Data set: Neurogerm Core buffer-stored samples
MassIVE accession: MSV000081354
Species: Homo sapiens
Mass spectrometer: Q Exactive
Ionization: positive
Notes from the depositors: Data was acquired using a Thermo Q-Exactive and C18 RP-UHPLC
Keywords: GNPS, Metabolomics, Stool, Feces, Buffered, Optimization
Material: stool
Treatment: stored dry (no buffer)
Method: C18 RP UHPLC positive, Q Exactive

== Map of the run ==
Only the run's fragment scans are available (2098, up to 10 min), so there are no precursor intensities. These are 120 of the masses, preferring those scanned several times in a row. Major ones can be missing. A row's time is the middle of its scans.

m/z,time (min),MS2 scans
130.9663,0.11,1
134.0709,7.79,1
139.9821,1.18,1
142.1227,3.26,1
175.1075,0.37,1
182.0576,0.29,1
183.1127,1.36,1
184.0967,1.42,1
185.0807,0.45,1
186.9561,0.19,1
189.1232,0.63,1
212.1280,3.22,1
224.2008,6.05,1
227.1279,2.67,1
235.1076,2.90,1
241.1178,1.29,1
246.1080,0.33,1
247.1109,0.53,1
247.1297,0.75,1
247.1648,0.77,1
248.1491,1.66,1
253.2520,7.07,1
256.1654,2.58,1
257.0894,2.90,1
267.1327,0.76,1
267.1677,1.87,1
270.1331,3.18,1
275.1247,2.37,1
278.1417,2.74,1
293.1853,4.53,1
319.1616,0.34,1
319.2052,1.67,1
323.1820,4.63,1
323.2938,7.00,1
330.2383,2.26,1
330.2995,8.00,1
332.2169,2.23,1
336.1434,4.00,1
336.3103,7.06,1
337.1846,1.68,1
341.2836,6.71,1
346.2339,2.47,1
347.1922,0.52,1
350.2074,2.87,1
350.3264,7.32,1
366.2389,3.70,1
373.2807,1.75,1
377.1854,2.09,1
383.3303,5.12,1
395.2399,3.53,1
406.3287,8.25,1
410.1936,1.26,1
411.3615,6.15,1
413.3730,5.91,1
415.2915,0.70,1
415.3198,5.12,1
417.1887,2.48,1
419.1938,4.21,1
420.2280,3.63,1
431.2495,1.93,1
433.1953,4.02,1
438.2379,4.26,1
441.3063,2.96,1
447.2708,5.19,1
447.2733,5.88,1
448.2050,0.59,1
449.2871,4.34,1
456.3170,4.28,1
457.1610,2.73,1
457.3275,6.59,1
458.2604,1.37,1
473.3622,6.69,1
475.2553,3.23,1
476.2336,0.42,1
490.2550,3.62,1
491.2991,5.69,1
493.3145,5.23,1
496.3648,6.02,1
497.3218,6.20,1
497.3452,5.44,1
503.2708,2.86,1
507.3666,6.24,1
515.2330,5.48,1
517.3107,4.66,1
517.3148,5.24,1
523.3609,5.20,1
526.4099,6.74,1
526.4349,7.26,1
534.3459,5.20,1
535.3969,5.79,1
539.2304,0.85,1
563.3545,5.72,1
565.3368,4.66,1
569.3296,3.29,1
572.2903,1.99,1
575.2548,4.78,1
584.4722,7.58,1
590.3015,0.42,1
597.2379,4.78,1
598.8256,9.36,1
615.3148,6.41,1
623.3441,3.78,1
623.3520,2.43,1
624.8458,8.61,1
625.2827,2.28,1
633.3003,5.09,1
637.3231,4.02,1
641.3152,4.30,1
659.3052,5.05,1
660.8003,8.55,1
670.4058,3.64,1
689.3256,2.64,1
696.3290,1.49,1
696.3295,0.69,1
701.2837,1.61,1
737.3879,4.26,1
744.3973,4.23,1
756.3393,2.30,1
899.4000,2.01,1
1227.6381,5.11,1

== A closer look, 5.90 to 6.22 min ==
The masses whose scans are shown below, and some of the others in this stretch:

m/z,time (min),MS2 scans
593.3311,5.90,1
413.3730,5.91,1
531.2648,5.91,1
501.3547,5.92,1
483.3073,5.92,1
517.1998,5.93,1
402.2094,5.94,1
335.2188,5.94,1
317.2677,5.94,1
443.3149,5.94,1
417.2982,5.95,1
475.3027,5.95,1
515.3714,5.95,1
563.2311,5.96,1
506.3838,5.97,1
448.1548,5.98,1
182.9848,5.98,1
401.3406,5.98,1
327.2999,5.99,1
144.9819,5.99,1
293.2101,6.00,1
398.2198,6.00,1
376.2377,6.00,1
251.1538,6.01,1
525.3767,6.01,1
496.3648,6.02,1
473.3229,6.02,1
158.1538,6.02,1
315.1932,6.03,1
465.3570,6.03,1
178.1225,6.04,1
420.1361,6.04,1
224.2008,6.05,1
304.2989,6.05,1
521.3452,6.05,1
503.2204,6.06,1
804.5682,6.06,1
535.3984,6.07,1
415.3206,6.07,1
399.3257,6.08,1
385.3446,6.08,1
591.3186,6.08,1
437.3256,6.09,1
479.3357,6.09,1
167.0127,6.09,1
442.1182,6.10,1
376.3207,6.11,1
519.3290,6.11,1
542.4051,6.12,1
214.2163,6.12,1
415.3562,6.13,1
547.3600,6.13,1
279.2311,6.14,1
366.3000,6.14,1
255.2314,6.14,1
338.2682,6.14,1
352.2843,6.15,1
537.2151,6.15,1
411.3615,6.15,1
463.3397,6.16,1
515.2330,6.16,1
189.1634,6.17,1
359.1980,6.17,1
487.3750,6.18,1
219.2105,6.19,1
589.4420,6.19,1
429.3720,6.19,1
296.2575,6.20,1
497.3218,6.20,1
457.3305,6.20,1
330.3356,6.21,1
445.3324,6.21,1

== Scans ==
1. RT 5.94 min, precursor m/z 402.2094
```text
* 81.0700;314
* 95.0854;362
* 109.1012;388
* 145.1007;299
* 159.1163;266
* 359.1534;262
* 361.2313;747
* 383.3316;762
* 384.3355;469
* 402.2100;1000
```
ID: Small ions: 159.1163 C12H15+, 145.1007 C11H13+, 109.1012 C8H13+, 95.0854 C7H11+, 81.0700 C6H9+.

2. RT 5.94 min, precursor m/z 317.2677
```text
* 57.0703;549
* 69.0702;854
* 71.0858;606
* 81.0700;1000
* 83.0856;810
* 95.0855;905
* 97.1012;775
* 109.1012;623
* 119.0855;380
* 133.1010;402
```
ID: Small ions: 97.1012 C7H13+, 95.0855 C7H11+, 83.0856 C6H11+, 81.0700 C6H9+, 69.0702 C5H9+.

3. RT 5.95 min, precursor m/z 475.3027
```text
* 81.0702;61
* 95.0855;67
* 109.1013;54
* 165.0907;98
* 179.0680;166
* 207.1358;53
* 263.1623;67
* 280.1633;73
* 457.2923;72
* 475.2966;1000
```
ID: Candidate ion formulas, none certain: C26H44NaO6+, score 0.78. Top candidate: [M+Na]+ of C26H44O6. Assuming C26H44NaO6+: fragments: 457.2923 C26H42NaO5+, 263.1623 C14H24NaO3+, 179.0680 C8H12NaO3+, 165.0907 C10H13O2+, 95.0855 C7H11+, 81.0702 C6H9+. Neutral losses: H2O to 457.2923.

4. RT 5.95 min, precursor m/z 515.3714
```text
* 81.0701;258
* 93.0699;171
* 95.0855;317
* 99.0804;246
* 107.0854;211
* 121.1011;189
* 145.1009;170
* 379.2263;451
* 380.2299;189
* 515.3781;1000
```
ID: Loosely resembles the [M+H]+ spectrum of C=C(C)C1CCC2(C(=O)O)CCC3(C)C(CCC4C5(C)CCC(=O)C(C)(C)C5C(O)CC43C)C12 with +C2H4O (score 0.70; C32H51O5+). Candidate ion formulas, none certain: C32H51O5+, score 0.85. Assuming C32H51O5+: assigned product ions: 121.1011 C9H13+, 107.0854 C8H11+, 99.0804 C6H11O+, 95.0855 C7H11+, 93.0699 C7H9+, 81.0701 C6H9+.

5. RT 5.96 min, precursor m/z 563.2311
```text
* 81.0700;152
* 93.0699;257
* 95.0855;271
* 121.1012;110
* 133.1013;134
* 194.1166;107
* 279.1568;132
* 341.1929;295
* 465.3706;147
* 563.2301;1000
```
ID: Small ions: 133.1013 C10H13+, 121.1012 C9H13+, 95.0855 C7H11+, 93.0699 C7H9+, 81.0700 C6H9+.

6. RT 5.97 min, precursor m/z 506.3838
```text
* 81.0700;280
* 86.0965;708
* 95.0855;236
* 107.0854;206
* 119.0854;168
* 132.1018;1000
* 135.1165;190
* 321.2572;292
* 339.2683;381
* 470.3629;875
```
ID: Fragment formulas: 470.3629 C30H48NO3+, 132.1018 C6H14NO2+. [M+H]+ of C30H51NO5; probably leucinodeoxycholic acid, CC(C)CC(NC(=O)CCC(C)C1CCC2C3CCC4CC(O)CCC4(C)C3CC(O)C12C)C(=O)O or a near isomer. Estimated probability 0.71. Class: Steroids and steroid derivatives.

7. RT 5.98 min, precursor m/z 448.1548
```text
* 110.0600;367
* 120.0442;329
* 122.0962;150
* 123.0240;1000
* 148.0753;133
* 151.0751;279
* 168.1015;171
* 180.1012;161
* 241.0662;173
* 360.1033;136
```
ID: Best ion formula, uncertain: C26H23FNO5+. Estimated probability 0.57.

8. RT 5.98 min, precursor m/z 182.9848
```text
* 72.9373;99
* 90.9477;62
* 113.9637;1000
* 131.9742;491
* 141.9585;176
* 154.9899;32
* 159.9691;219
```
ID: Likely inorganic or metal-containing ion. Estimated probability 0.80.

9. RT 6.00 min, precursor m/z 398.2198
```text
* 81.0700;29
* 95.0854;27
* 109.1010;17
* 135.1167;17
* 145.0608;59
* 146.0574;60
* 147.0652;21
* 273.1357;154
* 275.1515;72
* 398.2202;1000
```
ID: Small ions: 145.0608 C5H9N2O3+, 135.1167 C10H15+, 109.1010 C8H13+, 95.0854 C7H11+, 81.0700 C6H9+.

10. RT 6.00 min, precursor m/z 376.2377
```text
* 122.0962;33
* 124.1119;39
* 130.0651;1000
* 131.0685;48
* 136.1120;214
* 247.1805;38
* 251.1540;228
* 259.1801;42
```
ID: Candidate ion formulas, none certain: C24H30N3O+, score 0.83. Top candidate: [M+H]+ of C24H29N3O. Assuming C24H30N3O+: peaks explained: 259.1801 C16H23N2O+, 251.1540 C17H19N2+, 136.1120 C9H14N+, 130.0651 C9H8N+.

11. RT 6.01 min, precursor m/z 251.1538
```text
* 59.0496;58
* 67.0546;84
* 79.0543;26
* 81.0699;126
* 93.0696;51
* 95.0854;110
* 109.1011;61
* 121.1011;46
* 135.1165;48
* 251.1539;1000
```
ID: Assigned ions: 95.0854 C7H11+, 81.0699 C6H9+, 67.0546 C5H7+. Best ion formula, uncertain: C17H19N2+. Estimated probability 0.64.

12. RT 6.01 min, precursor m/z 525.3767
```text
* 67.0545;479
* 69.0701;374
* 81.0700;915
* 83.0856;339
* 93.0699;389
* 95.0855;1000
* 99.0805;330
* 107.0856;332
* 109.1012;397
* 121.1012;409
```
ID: Best ion formula, uncertain: C30H53O7+. Estimated probability 0.74.
Candidates for C30H52O7 [M+H]+, with the chance of each: 10% Cubensic acid, CCC(C)CC(C=C(C)C(O)C(C)C=CC(O)C(C)C=CC(O)C(C)C=C(C)C(O)C(C)C(=O)O)CO | 90% something else

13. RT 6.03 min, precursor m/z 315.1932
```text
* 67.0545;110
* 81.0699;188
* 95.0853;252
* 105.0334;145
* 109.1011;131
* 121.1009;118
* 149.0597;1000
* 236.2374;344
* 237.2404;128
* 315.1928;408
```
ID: Assigned ions: 149.0597 C9H9O2+, 95.0853 C7H11+, 81.0699 C6H9+. Likely formula C20H26O3 ([M+H]+, ion C20H27O3+). Estimated probability 0.70.
Candidates for C20H26O3 [M+H]+, with the chance of each: 25% CC(C)c1ccc2c(c1)C(=O)CC1C(C)(C(=O)O)CCCC21C | 12% CC(C)c1ccc2c(c1)C(=O)CC1C(C)(OC=O)CCCC21C | 7% C=C(CO)c1ccc2c(c1)CCC1C(C)(C(=O)O)CCCC21C | 5% Estradiol acetate, CC(=O)Oc1ccc2c(c1)CCC1C2CCC2(C)C(O)CCC12 | 3% CC(C)c1c(O)ccc2c1C=CC1C(C)(C(=O)O)CCCC21C | 48% something else

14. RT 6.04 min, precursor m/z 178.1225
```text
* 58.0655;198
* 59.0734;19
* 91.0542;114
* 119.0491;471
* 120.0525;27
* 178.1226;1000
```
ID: Assigned product ions: 119.0491 C8H7O+, 91.0542 C7H7+, 58.0655 C3H8N+. Ion formula C11H16NO+; adduct and structure open. Estimated probability 1.00. Class: Benzene and substituted derivatives.
Candidates for C11H16NO [M]+, with the chance of each: 34% (3-formylphenyl)methyl-trimethylazanium, C[N+](C)(C)Cc1cccc(C=O)c1 | 27% (2-formylphenyl)methyl-trimethylazanium, C[N+](C)(C)Cc1ccccc1C=O | 16% trimethyl(phenacyl)azanium, C[N+](C)(C)CC(=O)c1ccccc1 | 4% (4-formylphenyl)methyl-trimethylazanium, C[N+](C)(C)Cc1ccc(C=O)cc1 | 19% something else

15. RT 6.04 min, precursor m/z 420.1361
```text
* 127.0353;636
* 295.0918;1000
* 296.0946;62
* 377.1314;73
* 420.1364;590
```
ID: Assigned ions: 377.1314 C19H19F2N2O4+, 295.0918 C19H13F2O+. Likely Dolutegravir, CC1CCOC2Cn3cc(C(=O)NCc4ccc(F)cc4F)c(=O)c(O)c3C(=O)N12 (C20H19F2N3O5, [M+H]+). Estimated probability 0.86. Class: Pyridines and derivatives.
Candidates for C20H19F2N3O5 [M+H]+, with the chance of each: 86% Dolutegravir, CC1CCOC2Cn3cc(C(=O)NCc4ccc(F)cc4F)c(=O)c(O)c3C(=O)N12 | 5% COc1c2n(cc(C(=O)NCc3ccc(F)cc3F)c1=O)CC1OCC(C)N1C2=O | 9% something else

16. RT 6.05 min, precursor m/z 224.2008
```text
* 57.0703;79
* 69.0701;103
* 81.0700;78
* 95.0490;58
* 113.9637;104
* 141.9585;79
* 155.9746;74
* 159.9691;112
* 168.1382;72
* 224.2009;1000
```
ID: Ion formula C14H26NO+; adduct and structure open. Estimated probability 0.98.

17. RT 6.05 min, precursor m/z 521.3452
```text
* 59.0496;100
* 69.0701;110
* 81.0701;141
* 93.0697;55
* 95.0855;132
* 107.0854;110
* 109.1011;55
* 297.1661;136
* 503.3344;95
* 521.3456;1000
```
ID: Assigned product ions: 107.0854 C8H11+, 95.0855 C7H11+, 81.0701 C6H9+, 69.0701 C5H9+. Best ion formula, uncertain: C30H49O7+. Estimated probability 0.82.
Candidates for C30H48O7 [M+H]+, with the chance of each: 10% Platicodigenin, CC1(C)CCC2(C(=O)O)C(O)CC3(C)C(=CCC4C5(C)CC(O)C(O)C(CO)(CO)C5CCC43C)C2C1 | 90% something else

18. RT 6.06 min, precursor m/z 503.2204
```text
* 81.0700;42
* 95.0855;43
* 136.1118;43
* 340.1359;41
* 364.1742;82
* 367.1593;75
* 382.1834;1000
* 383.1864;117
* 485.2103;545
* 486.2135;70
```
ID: Candidate ion formulas, none certain: C26H35N2O6S+, score 0.45. Neutral losses: H2O to 485.2103.

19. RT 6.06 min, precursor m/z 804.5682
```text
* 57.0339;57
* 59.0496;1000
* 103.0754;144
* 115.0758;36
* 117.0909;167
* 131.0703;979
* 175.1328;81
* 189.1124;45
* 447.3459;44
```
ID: Assigned ions: 131.0703 C6H11O3+, 117.0909 C6H13O2+, 103.0754 C5H11O2+, 59.0496 C3H7O+. Best ion formula, uncertain: C39H82NO15+. Estimated probability 0.69.
Candidates for C39H78O15 [M+NH4]+, with the chance of each: 11% CC(O)COC(C)COC(C)COC(C)COC(C)COC(C)COC(C)COC(C)COC(C)COC(C)COC(C)COC(C)COC(C)C(=O)O (in silico) | 6% CC(O)COC(C)COC(C)COC(C)COC(C)COC(C)COC(C)COC(C)COC(C)COC(C)COC(C)COC(C)COCCC(=O)O | 83% something else

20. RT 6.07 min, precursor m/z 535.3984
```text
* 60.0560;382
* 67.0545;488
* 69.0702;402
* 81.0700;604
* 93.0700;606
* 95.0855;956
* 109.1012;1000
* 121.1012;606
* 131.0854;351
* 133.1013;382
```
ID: Fragments: 121.1012 C9H13+, 109.1012 C8H13+, 95.0855 C7H11+, 93.0700 C7H9+. Likely formula C32H54O6 ([M+H]+, ion C32H55O6+). Estimated probability 0.72.
Candidates for C32H54O6 [M+H]+, with the chance of each: 21% C=CC=CC(C)C1OC(=O)CCC=CC(C)C(O)CC(O)C=CC(C)C(O)C(C)CC(C)CCC(O)C1C | 3% C=CC=CC(C)C(O)C(C)C1CCC(C)CC(C)C(O)C(C)C=CC(O)CC(O)C(C)C=CCCC(=O)O1 | 76% something else

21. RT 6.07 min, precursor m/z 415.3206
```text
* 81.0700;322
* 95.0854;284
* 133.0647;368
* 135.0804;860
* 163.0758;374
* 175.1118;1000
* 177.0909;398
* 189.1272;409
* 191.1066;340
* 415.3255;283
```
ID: Assigned ions: 189.1272 C13H17O+, 177.0909 C11H13O2+, 175.1118 C12H15O+, 163.0758 C10H11O2+, 135.0804 C9H11O+, 133.0647 C9H9O+. Ion formula C27H43O3+; adduct and structure open. Estimated probability 1.00.

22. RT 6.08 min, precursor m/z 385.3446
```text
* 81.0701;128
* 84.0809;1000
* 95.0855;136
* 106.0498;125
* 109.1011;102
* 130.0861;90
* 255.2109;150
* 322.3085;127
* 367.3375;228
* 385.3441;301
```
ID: Peaks explained: 322.3085 C21H40NO+, 109.1011 C8H13+, 106.0498 C3H8NO3+, 95.0855 C7H11+, 84.0809 C5H10N+, 81.0701 C6H9+. Likely formula C22H44N2O3 ([M+H]+, ion C22H45N2O3+). Estimated probability 0.94. Class: Carboxylic acids and derivatives.
Candidates for C22H44N2O3 [M+H]+, with the chance of each: 14% 2-amino-6-(hexadecanoylamino)hexanoic acid, CCCCCCCCCCCCCCCC(=O)NCCCCC(N)C(=O)O | 86% something else

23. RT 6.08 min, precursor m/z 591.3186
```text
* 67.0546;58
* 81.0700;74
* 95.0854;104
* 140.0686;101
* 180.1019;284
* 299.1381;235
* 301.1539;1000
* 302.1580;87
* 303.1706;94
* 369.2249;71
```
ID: Small ions: 95.0854 C7H11+, 81.0700 C6H9+, 67.0546 C5H7+.

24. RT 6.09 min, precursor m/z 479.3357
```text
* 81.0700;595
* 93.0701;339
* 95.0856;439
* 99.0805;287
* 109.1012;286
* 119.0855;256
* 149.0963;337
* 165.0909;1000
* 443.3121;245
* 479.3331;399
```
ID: Likely formula C28H46O6 ([M+H]+, ion C28H47O6+). Estimated probability 0.80.

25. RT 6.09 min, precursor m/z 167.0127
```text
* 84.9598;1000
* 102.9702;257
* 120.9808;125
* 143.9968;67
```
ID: Likely inorganic or metal-containing ion. Estimated probability 0.80.

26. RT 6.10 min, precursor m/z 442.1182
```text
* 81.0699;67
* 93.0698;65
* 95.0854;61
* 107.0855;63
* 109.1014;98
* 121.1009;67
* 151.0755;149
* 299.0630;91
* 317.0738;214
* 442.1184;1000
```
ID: Likely Dolutegravir, CC1CCOC2Cn3cc(C(=O)NCc4ccc(F)cc4F)c(=O)c(O)c3C(=O)N12 (C20H19F2N3O5, [M+Na]+). A better scan would help confirm this. Estimated probability 0.72.
Candidates for C20H19F2N3O5 [M+Na]+, with the chance of each: 72% Dolutegravir, CC1CCOC2Cn3cc(C(=O)NCc4ccc(F)cc4F)c(=O)c(O)c3C(=O)N12 | 28% something else

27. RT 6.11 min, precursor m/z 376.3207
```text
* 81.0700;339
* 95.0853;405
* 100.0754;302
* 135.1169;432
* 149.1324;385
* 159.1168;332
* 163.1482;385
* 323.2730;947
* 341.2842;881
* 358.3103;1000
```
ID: Fragments: 358.3103 C24H40NO+, 323.2730 C24H35+. Tentatively CC(CCC(N)=O)C1CCC2C3CCC4CC(O)CCC4(C)C3CCC12C or a related isomer (C24H41NO2, [M+H]+). Estimated probability 0.52. Class: Steroids and steroid derivatives.
Candidates for C24H41NO2 [M+H]+, with the chance of each: 36% CC(CCC(N)=O)C1CCC2C3CCC4CC(O)CCC4(C)C3CCC12C | 13% CC(CCC(N)=O)C1CCC2C3C(O)CC4CCCCC4(C)C3CCC12C | 51% something else

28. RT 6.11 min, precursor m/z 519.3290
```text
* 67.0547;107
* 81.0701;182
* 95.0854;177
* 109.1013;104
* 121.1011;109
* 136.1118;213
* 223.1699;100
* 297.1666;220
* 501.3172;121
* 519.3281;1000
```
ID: Candidate ion formulas, none certain: C25H47N2O9+, score 0.19. Neutral losses: H2O to 501.3172. Small ions: 136.1118 C9H14N+, 121.1011 C9H13+, 95.0854 C7H11+, 81.0701 C6H9+, 67.0547 C5H7+.

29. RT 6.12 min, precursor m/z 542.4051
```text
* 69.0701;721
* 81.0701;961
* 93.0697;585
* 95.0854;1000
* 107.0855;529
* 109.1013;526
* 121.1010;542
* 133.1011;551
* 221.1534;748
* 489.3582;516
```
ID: Best ion formula, uncertain: C30H56NO7+. The call may need more than this one scan. Estimated probability 0.53.

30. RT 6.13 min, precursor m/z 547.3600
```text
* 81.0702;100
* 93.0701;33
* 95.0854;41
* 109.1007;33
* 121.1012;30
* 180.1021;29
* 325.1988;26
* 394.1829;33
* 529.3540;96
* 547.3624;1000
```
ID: Assigned ions: 109.1007 C8H13+, 95.0854 C7H11+, 93.0701 C7H9+, 81.0702 C6H9+. Best ion formula, uncertain: C30H52NaO7+. Estimated probability 0.57.

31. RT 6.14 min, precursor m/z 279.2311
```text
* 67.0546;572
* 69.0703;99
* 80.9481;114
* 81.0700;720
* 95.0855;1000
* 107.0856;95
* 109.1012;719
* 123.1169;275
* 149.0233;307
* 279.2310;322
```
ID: Fragment formulas: 95.0855 C7H11+, 81.0700 C6H9+. Ion formula C18H31O2+; adduct and structure open. Estimated probability 1.00. Class: Fatty Acyls.

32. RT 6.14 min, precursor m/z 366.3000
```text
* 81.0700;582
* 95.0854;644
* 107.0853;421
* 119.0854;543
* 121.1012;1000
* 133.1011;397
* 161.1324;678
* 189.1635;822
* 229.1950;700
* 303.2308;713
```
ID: Peaks explained: 189.1635 C14H21+, 121.1012 C9H13+. Likely formula C22H36O3 ([M+NH4]+, ion C22H40NO3+). Estimated probability 0.75.

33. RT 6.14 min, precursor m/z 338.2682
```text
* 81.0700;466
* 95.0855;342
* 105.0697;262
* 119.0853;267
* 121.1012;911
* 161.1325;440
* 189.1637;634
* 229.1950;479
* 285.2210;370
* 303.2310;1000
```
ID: Fragments: 303.2310 C20H31O2+, 121.1012 C9H13+. Likely formula C20H32O3 ([M+NH4]+, ion C20H36NO3+). Estimated probability 0.90.

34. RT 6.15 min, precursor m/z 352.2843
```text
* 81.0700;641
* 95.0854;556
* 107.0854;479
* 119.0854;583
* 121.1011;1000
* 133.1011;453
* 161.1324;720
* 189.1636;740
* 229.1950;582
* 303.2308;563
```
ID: Peaks explained: 189.1636 C14H21+, 121.1011 C9H13+. Likely formula C21H34O3 ([M+NH4]+, ion C21H38NO3+). Estimated probability 0.73.

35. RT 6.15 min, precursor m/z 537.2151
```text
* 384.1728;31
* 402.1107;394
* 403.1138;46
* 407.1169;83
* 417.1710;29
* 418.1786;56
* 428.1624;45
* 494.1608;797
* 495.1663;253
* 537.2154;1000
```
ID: Likely formula C31H31FN2O4 ([M+Na]+, ion C31H31FN2NaO4+). Another ion of the same compound would help confirm this. Estimated probability 0.79.

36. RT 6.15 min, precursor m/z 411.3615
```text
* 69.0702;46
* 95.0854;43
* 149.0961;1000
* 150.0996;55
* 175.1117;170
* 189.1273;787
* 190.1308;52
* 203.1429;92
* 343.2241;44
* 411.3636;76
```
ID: Fragments: 203.1429 C14H19O+, 189.1273 C13H17O+, 175.1117 C12H15O+, 149.0961 C10H13O+. Tentatively CC(C)=CCCC(C)CCCC(C)=CCCC1(C)CCc2cc(C)c(C)c(C)c2O1 or a related isomer (C29H46O, [M+H]+). Estimated probability 0.51. Class: Prenol lipids.
Candidates, with the chance of each: 9% CC(C)=CCCC(C)CCCC(C)=CCCC1(C)CCc2cc(C)c(C)c(C)c2O1 as [M+H]+ | 6% CC(C)=CCCC(C)CCCC(C)CCCC1(C)CCc2c(C)c(O)c(C)c(C)c2O1 as [M+H-H2O]+ | 3% CC(C)=CCCC(C)CCCC(C)=CCCC1(C)CCc2c(C)cc(C)c(C)c2O1 as [M+H]+ (in silico) | 82% something else

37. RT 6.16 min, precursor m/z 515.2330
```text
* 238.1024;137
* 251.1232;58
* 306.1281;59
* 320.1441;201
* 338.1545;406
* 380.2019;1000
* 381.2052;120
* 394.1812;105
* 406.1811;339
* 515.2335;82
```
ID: Comes out with scan 35, and the two masses fit one molecule, C31H31FN2O4, as [M+Na]+ there and [M+H]+ here. So this ion is probably C31H32FN2O4+.
Candidates for C31H31FN2O4 [M+H]+, with the chance of each: 16% CC(C)c1c(C(=O)Nc2ccc(O)cc2)c(-c2ccccc2)c(-c2ccc(F)cc2)n1CCCCC(=O)O (in silico) | 84% something else

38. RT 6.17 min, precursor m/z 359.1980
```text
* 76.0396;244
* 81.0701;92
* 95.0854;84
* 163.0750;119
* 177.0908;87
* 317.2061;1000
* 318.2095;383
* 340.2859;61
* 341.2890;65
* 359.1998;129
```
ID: Comes out with scan 33, and together they fit one molecule, C20H32O3, as [M+NH4]+ there and [M+K]+ here. The ion is then C20H32KO3+.

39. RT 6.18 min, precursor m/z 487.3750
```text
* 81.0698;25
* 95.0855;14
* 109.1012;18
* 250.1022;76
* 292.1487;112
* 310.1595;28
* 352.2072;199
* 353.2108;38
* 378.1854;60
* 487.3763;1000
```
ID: Small ions: 109.1012 C8H13+, 95.0855 C7H11+, 81.0698 C6H9+.

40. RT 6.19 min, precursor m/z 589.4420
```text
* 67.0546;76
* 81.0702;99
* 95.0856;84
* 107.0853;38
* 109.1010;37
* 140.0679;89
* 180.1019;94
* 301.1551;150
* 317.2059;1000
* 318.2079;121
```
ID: Candidate ion formulas, none certain: C31H61N2O8+, score 0.33. Small ions: 95.0856 C7H11+, 81.0702 C6H9+, 67.0546 C5H7+.

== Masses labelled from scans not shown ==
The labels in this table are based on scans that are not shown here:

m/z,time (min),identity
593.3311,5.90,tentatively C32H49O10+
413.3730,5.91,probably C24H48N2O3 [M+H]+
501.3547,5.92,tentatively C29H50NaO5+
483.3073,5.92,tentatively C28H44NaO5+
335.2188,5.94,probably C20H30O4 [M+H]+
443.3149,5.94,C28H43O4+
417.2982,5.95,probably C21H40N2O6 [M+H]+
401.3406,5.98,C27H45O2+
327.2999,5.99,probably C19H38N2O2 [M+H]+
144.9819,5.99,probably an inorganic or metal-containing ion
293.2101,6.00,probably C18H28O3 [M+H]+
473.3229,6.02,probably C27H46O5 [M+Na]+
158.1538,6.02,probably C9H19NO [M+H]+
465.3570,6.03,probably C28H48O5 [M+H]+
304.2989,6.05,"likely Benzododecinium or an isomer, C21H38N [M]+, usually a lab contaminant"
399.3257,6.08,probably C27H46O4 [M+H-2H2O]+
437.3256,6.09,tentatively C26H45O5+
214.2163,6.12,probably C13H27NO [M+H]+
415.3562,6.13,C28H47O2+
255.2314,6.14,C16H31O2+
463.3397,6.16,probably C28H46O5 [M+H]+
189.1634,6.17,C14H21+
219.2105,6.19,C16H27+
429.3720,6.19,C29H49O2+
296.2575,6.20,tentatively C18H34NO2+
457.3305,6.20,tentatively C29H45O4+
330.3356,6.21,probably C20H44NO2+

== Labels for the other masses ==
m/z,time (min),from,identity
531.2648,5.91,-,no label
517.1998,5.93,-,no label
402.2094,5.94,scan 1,no label
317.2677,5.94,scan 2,no label
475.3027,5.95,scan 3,no label
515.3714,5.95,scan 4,no label
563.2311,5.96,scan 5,no label
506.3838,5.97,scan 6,"likely leucinodeoxycholic acid or an isomer, C30H51NO5 [M+H]+"
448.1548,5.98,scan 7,tentatively C26H23FNO5+
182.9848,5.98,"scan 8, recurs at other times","probably an inorganic or metal-containing ion (perhaps background, or a peak's tail)"
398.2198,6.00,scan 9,no label
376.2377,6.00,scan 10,no label
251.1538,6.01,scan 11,tentatively C17H19N2+
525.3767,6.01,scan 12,tentatively C30H53O7+
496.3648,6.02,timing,probably [M+NH4]+ of the molecule that gives 479.3357 (C28H46O6)
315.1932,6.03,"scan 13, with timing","probably C20H26O3 [M+H]+, though it may just be [M+Na]+ of the molecule that gives 293.2101 (C18H28O3)"
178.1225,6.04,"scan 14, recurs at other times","C11H16NO+ (perhaps background, or a peak's tail)"
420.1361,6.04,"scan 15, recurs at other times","likely Dolutegravir, C20H19F2N3O5 [M+H]+ (perhaps background, or a peak's tail)"
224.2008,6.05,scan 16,C14H26NO+
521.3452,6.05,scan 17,tentatively C30H49O7+
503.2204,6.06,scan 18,no label
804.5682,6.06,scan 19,tentatively C39H82NO15+
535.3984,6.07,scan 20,probably C32H54O6 [M+H]+
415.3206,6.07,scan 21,C27H43O3+
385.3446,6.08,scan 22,probably C22H44N2O3 [M+H]+
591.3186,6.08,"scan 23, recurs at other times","no label (perhaps background, or a peak's tail)"
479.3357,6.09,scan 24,probably C28H46O6 [M+H]+
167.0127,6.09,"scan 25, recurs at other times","probably an inorganic or metal-containing ion (perhaps background, or a peak's tail)"
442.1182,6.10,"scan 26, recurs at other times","likely Dolutegravir, C20H19F2N3O5 [M+Na]+ (perhaps background, or a peak's tail)"
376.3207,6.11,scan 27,"tentatively CC(CCC(N)=O)C1CCC2C3CCC4CC(O)CCC4(C)C3CCC12C or an isomer, C24H41NO2 [M+H]+"
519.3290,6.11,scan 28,no label
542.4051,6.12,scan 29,tentatively C30H56NO7+
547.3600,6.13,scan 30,tentatively C30H52NaO7+
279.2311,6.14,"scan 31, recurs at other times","C18H31O2+ (perhaps background, or a peak's tail)"
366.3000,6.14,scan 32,probably C22H36O3 [M+NH4]+
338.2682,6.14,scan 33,probably C20H32O3 [M+NH4]+
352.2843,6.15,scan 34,probably C21H34O3 [M+NH4]+
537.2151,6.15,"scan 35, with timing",probably [M+Na]+ of the molecule that gives 515.2330 (C31H31FN2O4)
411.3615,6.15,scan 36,"tentatively CC(C)=CCCC(C)CCCC(C)=CCCC1(C)CCc2cc(C)c(C)c(C)c2O1 or an isomer, C29H46O [M+H]+"
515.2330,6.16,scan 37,probably C31H31FN2O4 [M+H]+
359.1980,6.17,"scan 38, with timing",probably [M+K]+ of the molecule that gives 338.2682 (C20H32O3)
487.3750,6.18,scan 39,no label
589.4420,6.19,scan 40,no label
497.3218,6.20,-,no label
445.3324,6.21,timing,probably [M+H-H2O]+ of the molecule that gives 463.3397 (C28H46O5)

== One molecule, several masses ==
- At 6.09 min, 2 masses probably come from one molecule, C28H46O6: 479.3357 [M+H]+ and 496.3648 [M+NH4]+.
- At 6.14 min, 2 masses probably come from one molecule, C20H32O3: 338.2682 [M+NH4]+ and 359.1980 [M+K]+.
- At 6.16 min, 2 masses probably come from one molecule, C28H46O5: 463.3397 [M+H]+ and 445.3324 [M+H-H2O]+.
- At 6.16 min, 2 masses probably come from one molecule, C31H31FN2O4: 515.2330 [M+H]+ and 537.2151 [M+Na]+.